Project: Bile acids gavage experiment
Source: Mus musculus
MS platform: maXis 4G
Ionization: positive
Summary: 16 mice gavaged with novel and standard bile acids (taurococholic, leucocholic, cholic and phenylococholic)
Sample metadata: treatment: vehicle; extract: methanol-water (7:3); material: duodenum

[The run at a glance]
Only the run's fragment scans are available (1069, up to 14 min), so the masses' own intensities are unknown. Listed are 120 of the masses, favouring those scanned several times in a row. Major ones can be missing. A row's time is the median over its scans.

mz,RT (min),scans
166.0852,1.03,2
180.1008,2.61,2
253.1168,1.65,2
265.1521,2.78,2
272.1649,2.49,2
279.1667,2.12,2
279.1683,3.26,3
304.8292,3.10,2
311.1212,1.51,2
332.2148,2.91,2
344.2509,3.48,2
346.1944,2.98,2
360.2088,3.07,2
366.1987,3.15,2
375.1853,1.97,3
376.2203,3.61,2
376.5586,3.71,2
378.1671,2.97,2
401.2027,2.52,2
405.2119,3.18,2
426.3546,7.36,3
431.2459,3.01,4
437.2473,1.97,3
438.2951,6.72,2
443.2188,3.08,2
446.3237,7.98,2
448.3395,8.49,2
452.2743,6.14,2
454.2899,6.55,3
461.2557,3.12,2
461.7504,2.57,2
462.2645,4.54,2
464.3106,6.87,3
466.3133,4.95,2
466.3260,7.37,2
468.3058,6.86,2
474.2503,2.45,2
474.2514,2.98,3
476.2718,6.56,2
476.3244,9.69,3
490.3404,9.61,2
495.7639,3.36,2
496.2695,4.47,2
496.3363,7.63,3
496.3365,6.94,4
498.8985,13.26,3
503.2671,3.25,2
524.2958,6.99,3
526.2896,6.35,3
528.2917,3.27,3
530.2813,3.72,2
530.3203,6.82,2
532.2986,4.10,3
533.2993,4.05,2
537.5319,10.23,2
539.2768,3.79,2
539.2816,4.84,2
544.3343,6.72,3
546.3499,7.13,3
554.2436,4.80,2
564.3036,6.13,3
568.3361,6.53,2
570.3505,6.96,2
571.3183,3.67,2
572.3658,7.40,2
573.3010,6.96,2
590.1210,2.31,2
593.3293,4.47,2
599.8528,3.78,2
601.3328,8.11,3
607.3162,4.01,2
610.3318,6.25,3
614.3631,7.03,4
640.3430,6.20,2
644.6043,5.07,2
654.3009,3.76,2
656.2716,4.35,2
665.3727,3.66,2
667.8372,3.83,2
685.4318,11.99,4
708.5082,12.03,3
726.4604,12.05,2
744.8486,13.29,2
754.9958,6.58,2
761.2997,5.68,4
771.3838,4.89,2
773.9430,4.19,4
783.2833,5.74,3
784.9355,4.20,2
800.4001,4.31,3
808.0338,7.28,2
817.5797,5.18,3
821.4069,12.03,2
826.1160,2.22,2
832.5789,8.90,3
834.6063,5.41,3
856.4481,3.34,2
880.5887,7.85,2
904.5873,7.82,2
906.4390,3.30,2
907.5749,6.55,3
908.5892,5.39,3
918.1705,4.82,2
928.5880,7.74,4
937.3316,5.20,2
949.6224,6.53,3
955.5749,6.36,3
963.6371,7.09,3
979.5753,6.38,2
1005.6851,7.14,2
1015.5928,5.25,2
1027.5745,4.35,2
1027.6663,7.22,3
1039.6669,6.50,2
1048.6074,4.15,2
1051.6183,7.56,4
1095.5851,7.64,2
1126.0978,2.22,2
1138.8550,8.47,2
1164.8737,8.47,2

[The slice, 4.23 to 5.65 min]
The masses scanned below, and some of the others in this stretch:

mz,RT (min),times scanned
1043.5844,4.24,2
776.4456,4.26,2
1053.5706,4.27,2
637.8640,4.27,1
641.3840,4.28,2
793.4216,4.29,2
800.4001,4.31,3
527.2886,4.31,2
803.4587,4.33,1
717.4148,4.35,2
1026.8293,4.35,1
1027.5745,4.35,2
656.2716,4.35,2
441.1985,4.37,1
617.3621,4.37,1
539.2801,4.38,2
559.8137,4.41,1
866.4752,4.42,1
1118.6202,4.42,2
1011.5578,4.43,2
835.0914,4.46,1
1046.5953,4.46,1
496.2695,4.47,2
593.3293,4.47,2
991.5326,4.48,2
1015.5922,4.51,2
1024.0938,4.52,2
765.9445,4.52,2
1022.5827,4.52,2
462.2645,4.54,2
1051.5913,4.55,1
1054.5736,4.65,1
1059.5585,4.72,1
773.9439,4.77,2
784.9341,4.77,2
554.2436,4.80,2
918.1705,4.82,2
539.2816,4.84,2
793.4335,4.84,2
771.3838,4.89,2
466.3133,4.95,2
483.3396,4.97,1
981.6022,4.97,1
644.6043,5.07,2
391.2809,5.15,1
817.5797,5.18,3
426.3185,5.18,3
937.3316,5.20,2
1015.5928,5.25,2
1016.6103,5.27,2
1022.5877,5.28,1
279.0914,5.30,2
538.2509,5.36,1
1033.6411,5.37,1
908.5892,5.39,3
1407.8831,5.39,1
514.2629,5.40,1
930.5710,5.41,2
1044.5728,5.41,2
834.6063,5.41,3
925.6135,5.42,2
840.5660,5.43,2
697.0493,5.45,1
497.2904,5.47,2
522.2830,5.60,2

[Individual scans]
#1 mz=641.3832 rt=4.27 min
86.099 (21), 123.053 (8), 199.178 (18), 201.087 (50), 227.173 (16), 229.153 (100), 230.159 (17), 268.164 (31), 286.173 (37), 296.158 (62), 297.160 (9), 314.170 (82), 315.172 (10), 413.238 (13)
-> Ion formula probably C30H53N6O9+. Estimated probability 0.55.
Peak assignments:
  201.087: C8H13N2O4+
  286.173: C8H24N5O6+
  314.170: C14H24N3O5+
  413.238: C19H33N4O6+

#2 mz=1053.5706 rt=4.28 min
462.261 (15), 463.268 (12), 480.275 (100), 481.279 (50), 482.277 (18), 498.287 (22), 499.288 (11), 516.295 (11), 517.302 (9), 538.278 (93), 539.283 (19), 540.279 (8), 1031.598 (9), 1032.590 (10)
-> Ion formula probably C52H90N2NaO14S2+. Estimated probability 0.65.
Peak assignments:
  462.261: C27H37NNaO4+

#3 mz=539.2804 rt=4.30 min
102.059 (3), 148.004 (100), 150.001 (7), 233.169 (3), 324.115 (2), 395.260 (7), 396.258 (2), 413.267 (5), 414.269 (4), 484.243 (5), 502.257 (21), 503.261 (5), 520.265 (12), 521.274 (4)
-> The ion is C26H45NNaO7S+. What was isolated is the M+1 isotope of that ion. Estimated probability 0.91.

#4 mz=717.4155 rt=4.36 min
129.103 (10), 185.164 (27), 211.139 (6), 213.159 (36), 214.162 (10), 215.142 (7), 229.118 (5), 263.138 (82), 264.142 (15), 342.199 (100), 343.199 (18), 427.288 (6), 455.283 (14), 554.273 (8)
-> C36H57N6O9+; most likely C36H56N6O9 as [M+H]+. No structure assigned. Estimated probability 0.87.
Peak assignments:
  211.139: C6H19N4O4+
  213.159: C11H21N2O2+
  229.118: C10H17N2O4+
  342.199: C11H28N5O7+
  427.288: C16H39N6O7+
  455.283: C17H39N6O8+
  554.273: C31H40NO8+

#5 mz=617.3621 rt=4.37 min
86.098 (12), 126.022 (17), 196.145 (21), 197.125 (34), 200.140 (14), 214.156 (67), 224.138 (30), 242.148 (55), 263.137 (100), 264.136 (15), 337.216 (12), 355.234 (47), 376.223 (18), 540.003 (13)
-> C31H49N6O7+; most likely C31H48N6O7 as [M+H]+. No structure assigned. Estimated probability 0.92. Class: Polypeptides.
Peak assignments:
  196.145: C10H18N3O+
  197.125: C5H17N4O4+
  200.140: C9H18N3O2+
  214.156: C10H20N3O2+
  224.138: C9H16N6O+•
  242.148: C9H18N6O2+•
  337.216: C23H29O2+
  355.234: C17H31N4O4+
  376.223: C20H30N3O4+

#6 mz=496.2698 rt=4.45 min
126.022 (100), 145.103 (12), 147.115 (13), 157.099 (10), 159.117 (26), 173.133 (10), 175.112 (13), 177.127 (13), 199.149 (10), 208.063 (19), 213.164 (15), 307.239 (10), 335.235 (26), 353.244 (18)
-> The ion is C26H42NO6S+. Estimated probability 1.00. Class: Steroids and steroid derivatives.
Peak assignments:
  126.022: C2H8NO3S+
  159.117: C12H15+
  173.133: C13H17+
  175.112: C12H15O+
  177.127: C12H17O+
  199.149: C15H19+
  208.063: C7H14NO4S+
  213.164: C16H21+
  335.235: C24H31O+

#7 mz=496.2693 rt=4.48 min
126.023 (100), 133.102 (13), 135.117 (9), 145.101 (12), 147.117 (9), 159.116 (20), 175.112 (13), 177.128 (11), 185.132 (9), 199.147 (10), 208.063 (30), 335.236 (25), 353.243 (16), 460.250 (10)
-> The ion is C26H42NO6S+. Estimated probability 1.00. Class: Steroids and steroid derivatives.
Peak assignments:
  126.023: C2H8NO3S+
  133.102: C10H13+
  135.117: C10H15+
  145.101: C11H13+
  147.117: C11H15+
  159.116: C12H15+
  175.112: C12H15O+
  185.132: C14H17+
  208.063: C7H14NO4S+
  335.236: C24H31O+
  460.250: C26H38NO4S+

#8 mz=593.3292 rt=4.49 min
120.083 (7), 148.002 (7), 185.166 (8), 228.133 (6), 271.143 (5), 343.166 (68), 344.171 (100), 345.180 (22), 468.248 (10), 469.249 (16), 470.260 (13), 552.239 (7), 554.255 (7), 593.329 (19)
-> C33H45N4O6+; most likely C33H44N4O6 as [M+H]+. No structure assigned. Estimated probability 0.82. Class: Tetrapyrroles and derivatives. This scan alone may not settle the call.
Candidates for C33H44N4O6 [M+H]+, with the chance of each:
  Urobilinogen, CCC1=C(C)C(Cc2[nH]c(Cc3[nH]c(CC4NC(=O)C(C)=C4CC)c(C)c3CCC(=O)O)c(CCC(=O)O)c2C)NC1=O (0.37)
  CCC1=C(C)C(CC2=C(C)C(CCC(=O)O)C(=Cc3[nH]c(C=C4N=C(O)C(C)C4CC)c(C)c3CCC(=O)O)N2)NC1=O (0.04)
  none of these (0.59)
Peak assignments:
  271.143: C16H19N2O2+
  343.166: C19H23N2O4+
  345.180: C19H25N2O4+
  468.248: C26H34N3O5+
  469.249: C30H33N2O3+
  593.329: C33H45N4O6+ precursor

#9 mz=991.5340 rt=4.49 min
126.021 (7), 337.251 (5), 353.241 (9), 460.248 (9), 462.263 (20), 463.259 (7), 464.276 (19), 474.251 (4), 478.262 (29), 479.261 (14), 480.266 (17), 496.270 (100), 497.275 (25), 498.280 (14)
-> Ion formula probably C52H83N2O12S2+. Another ion of the same compound would help confirm this. Estimated probability 0.86.
Peak assignments:
  126.021: C2H8NO3S+
  460.248: C29H34NO4+
  462.263: C29H36NO4+
  463.259: C28H35N2O4+
  478.262: C26H40NO5S+

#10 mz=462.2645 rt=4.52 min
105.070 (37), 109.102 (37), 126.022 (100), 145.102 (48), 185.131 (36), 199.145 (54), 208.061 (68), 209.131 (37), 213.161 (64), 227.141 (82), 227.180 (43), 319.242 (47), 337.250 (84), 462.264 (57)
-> By mass alone: 105.070 C8H9+. No confident formula. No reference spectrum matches.

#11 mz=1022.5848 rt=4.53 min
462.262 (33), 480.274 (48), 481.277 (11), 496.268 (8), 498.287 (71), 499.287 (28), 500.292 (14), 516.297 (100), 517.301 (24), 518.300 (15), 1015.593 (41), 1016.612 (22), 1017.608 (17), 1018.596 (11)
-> Ion formula probably C52H90N2NaO12S2+. What was isolated is the M+1 isotope of that ion. Estimated probability 0.75.

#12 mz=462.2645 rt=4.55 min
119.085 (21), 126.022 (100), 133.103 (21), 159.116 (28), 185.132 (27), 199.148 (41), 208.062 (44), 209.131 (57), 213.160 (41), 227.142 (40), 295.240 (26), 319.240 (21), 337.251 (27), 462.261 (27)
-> The ion is C26H40NO4S+. Another ion of the same compound would help confirm this. Estimated probability 0.97.
Peak assignments:
  119.085: C9H11+
  126.022: C2H8NO3S+
  159.116: C12H15+
  185.132: C14H17+
  199.148: C15H19+
  209.131: C16H17+
  227.142: C16H19O+

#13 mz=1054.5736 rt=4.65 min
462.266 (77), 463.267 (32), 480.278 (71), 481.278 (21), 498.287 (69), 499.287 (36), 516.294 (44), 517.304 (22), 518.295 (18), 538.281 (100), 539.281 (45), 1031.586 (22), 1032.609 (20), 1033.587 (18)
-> The ion is C52H90N2NaO14S2+. What was isolated is the M+1 isotope of that ion. Estimated probability 0.98.

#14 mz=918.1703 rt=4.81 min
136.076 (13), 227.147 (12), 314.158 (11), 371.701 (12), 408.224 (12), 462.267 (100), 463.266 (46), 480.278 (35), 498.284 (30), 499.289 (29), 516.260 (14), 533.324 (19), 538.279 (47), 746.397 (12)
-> By mass alone: 136.076 C8H10NO+. No confident formula. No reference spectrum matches.

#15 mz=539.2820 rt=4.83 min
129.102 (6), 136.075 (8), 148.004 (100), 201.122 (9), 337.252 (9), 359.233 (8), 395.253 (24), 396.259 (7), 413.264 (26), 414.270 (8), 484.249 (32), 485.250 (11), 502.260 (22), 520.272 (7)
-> Likely Taurocholic acid, CC(CCC(=O)NCCS(=O)(=O)O)C1CCC2C3C(O)CC4CC(O)CCC4(C)C3CC(O)C12C or a close isomer (C26H45NO7S, [M+Na]+). What was isolated is the M+1 isotope of that ion. Estimated probability 0.74.

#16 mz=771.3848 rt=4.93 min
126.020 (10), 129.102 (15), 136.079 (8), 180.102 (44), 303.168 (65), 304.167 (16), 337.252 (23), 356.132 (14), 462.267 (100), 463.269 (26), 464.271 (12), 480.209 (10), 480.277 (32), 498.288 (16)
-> No confident formula. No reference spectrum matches.

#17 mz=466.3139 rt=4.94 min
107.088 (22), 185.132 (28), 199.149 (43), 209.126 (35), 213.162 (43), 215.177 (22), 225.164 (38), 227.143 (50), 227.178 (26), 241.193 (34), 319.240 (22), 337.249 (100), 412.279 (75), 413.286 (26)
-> The ion is C26H44NO6+. Another ion of the same compound would help confirm this.

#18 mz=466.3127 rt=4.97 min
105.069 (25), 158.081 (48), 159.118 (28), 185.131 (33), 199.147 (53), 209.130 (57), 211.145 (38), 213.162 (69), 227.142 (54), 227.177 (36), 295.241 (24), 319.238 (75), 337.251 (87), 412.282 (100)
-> C26H43NO6, seen as [M+H]+. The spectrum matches glycocholic acid, CC(CCC(=O)NCC(=O)O)C1CCC2C3C(O)CC4CC(O)CCC4(C)C3CC(O)C12C (MSI level 2). Class: Lipids and lipid-like molecules / Steroids and steroid derivatives.
Peak assignments:
  105.069: C8H9+
  158.081: C7H12NO3+ (piece *C(C)CCC(=O)NCC(=O)O)
  159.118: C12H15+
  199.147: C15H19+
  412.282: C23H40O6+•

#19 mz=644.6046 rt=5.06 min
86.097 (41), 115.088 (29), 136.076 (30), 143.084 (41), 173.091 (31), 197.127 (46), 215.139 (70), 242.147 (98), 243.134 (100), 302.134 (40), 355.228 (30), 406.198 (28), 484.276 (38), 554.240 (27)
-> By mass alone: 173.091 C7H13N2O3+, 136.076 C8H10NO+. No confident formula. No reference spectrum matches.

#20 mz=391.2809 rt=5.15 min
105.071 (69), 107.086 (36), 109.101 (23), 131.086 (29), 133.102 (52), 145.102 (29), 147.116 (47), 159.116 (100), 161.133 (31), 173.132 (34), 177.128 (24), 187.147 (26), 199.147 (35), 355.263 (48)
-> The ion is C24H39O4+. Estimated probability 1.00. Class: Steroids and steroid derivatives.
Peak assignments:
  105.071: C8H9+
  107.086: C8H11+
  109.101: C8H13+
  131.086: C10H11+
  133.102: C10H13+
  147.116: C11H15+
  159.116: C12H15+
  161.133: C12H17+
  173.132: C13H17+
  199.147: C15H19+
  355.263: C24H35O2+

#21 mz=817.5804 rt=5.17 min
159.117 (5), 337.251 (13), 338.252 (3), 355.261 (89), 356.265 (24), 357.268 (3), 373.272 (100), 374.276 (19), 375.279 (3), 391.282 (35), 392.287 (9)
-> The ion is C48H81O10+. Estimated probability 1.00. Class: Steroids and steroid derivatives.
Peak assignments:
  159.117: C12H15+
  337.251: C24H33O+
  373.272: C24H37O3+
  391.282: C24H39O4+

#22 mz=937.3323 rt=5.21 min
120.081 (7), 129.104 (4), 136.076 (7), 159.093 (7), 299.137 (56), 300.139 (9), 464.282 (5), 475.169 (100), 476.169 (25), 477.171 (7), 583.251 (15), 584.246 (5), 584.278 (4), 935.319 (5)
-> [M+H]+ of C45H52N4O18; a weak lead is Bilirubin diglucuronide, C=CC1=C(C)C(=Cc2[nH]c(Cc3[nH]c(C=C4NC(=O)C(C)=C4C=C)c(C)c3CCC(=O)OC3OC(C(=O)O)C(O)C(O)C3O)c(CCC(=O)OC3OC(C(=O)O)C(O)C(O)C3O)c2C)NC1=O or something close to it. Estimated probability 0.52. Class: Tetrapyrroles and derivatives.
Candidates for C45H52N4O18 [M+H]+, with the chance of each:
  Bilirubin diglucuronide, C=CC1=C(C)C(=Cc2[nH]c(Cc3[nH]c(C=C4NC(=O)C(C)=C4C=C)c(C)c3CCC(=O)OC3OC(C(=O)O)C(O)C(O)C3O)c(CCC(=O)OC3OC(C(=O)O)C(O)C(O)C3O)c2C)NC1=O (0.30)
  C=CC1=C(C)C(OC(=O)C2OC(O)C(O)C(O)C2O)=NC1=Cc1[nH]c(Cc2[nH]c(C=C3N=C(OC(=O)C4OC(O)C(O)C(O)C4O)C(C=C)=C3C)c(C)c2CCC(=O)O)c(CCC(=O)O)c1C (0.04)
  none of these (0.66)
Peak assignments:
  120.081: C8H10N+
  136.076: C8H10NO+
  299.137: C14H21NO6+•

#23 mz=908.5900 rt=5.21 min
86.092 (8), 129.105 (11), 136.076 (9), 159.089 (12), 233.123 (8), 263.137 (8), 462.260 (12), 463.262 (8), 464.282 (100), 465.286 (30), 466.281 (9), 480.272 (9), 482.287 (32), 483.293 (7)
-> By mass alone: 136.076 C8H10NO+. No confident formula. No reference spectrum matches.

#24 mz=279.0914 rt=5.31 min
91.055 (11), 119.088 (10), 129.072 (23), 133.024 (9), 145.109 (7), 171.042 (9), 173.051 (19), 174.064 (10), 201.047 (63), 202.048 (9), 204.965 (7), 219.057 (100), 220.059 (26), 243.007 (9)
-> Ion formula probably C18H16OP+. Much of the strong signal is not assigned to this ion.

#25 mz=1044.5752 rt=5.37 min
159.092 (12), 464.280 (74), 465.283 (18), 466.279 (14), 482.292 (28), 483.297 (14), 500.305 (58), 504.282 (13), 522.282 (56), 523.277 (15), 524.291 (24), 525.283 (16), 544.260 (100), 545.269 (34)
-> No confident formula. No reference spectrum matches.

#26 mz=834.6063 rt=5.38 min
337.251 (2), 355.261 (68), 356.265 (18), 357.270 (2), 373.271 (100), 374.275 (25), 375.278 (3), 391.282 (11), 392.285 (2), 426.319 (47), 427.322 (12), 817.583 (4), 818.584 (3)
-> Ion formula probably C48H84NO10+. Another ion of the same compound would help confirm this.

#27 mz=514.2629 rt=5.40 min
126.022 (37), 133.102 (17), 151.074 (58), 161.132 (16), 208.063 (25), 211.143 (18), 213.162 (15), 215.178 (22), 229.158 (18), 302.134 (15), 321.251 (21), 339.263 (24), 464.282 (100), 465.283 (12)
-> By mass alone: 161.132 C12H17+, 133.102 C10H13+. No confident formula. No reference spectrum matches.

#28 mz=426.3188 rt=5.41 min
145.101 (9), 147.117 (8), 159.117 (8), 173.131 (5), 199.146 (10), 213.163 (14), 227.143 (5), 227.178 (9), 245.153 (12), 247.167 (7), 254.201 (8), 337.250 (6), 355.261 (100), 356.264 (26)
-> The ion is C24H44NO5+. This scan alone may not settle the call.

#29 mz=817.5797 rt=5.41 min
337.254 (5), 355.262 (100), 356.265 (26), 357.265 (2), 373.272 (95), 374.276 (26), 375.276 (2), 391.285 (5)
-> The ion is C48H81O10+.

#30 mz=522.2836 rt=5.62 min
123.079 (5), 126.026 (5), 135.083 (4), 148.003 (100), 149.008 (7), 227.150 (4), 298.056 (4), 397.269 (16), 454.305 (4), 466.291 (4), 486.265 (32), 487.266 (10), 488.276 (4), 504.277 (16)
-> The ion is C26H45NNaO6S+. Estimated probability 1.00. Class: Steroids and steroid derivatives.
Peak assignments:
  504.277: C26H43NNaO5S+

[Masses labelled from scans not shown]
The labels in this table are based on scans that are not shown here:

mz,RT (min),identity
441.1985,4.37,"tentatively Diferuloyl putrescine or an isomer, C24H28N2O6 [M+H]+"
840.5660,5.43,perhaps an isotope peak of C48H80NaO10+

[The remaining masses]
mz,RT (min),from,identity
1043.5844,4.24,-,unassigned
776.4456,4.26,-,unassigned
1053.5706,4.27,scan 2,tentatively C52H90N2NaO14S2+
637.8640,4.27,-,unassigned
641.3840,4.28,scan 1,tentatively C30H53N6O9+
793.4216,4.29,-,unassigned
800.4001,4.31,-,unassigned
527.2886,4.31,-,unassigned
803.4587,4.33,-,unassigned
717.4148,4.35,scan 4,probably C36H56N6O9 [M+H]+
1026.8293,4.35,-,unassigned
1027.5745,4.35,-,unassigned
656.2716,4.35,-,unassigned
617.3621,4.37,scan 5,probably C31H48N6O7 [M+H]+
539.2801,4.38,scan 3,perhaps an isotope peak of C26H45NNaO7S+
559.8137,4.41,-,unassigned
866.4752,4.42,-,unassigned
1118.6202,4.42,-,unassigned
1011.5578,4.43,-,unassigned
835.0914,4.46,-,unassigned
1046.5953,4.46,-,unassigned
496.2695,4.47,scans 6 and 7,C26H42NO6S+
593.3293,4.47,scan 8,probably C33H44N4O6 [M+H]+
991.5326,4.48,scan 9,tentatively C52H83N2O12S2+
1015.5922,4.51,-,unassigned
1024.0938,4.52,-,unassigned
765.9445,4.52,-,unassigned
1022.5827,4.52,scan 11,perhaps an isotope peak of C52H90N2NaO12S2+
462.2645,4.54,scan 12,probably C26H40NO4S+
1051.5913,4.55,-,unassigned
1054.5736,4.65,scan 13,perhaps an isotope peak of C52H90N2NaO14S2+
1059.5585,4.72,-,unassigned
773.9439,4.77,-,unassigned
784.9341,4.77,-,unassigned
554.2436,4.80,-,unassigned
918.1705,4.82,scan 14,unassigned
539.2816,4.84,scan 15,perhaps an isotope peak of C26H45NNaO7S+
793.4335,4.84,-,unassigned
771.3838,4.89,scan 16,unassigned
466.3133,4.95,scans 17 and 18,"putatively glycocholic acid, C26H43NO6 [M+H]+"
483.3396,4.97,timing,probably [M+NH4]+ of the molecule that gives 466.3133 (putatively glycocholic acid)
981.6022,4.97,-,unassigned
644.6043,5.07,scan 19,unassigned
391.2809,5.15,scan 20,C24H39O4+
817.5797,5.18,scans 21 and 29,C48H81O10+
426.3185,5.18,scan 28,probably C24H44NO5+
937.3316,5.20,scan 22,"tentatively Bilirubin diglucuronide or an isomer, C45H52N4O18 [M+H]+"
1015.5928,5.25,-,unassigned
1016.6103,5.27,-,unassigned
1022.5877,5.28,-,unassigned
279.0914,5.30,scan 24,tentatively C18H16OP+ (the spectrum may be mixed)
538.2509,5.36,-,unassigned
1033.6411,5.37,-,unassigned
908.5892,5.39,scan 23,unassigned
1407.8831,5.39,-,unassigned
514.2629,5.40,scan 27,unassigned
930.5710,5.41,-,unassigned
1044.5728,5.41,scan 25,unassigned
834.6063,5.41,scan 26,tentatively C48H84NO10+
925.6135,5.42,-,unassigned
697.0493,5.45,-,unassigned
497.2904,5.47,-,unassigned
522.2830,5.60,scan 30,C26H45NNaO6S+

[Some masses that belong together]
- At 4.95 min, 2 masses probably come from one molecule, putatively glycocholic acid (C26H43NO6): 466.3133 [M+H]+ and 483.3396 [M+NH4]+.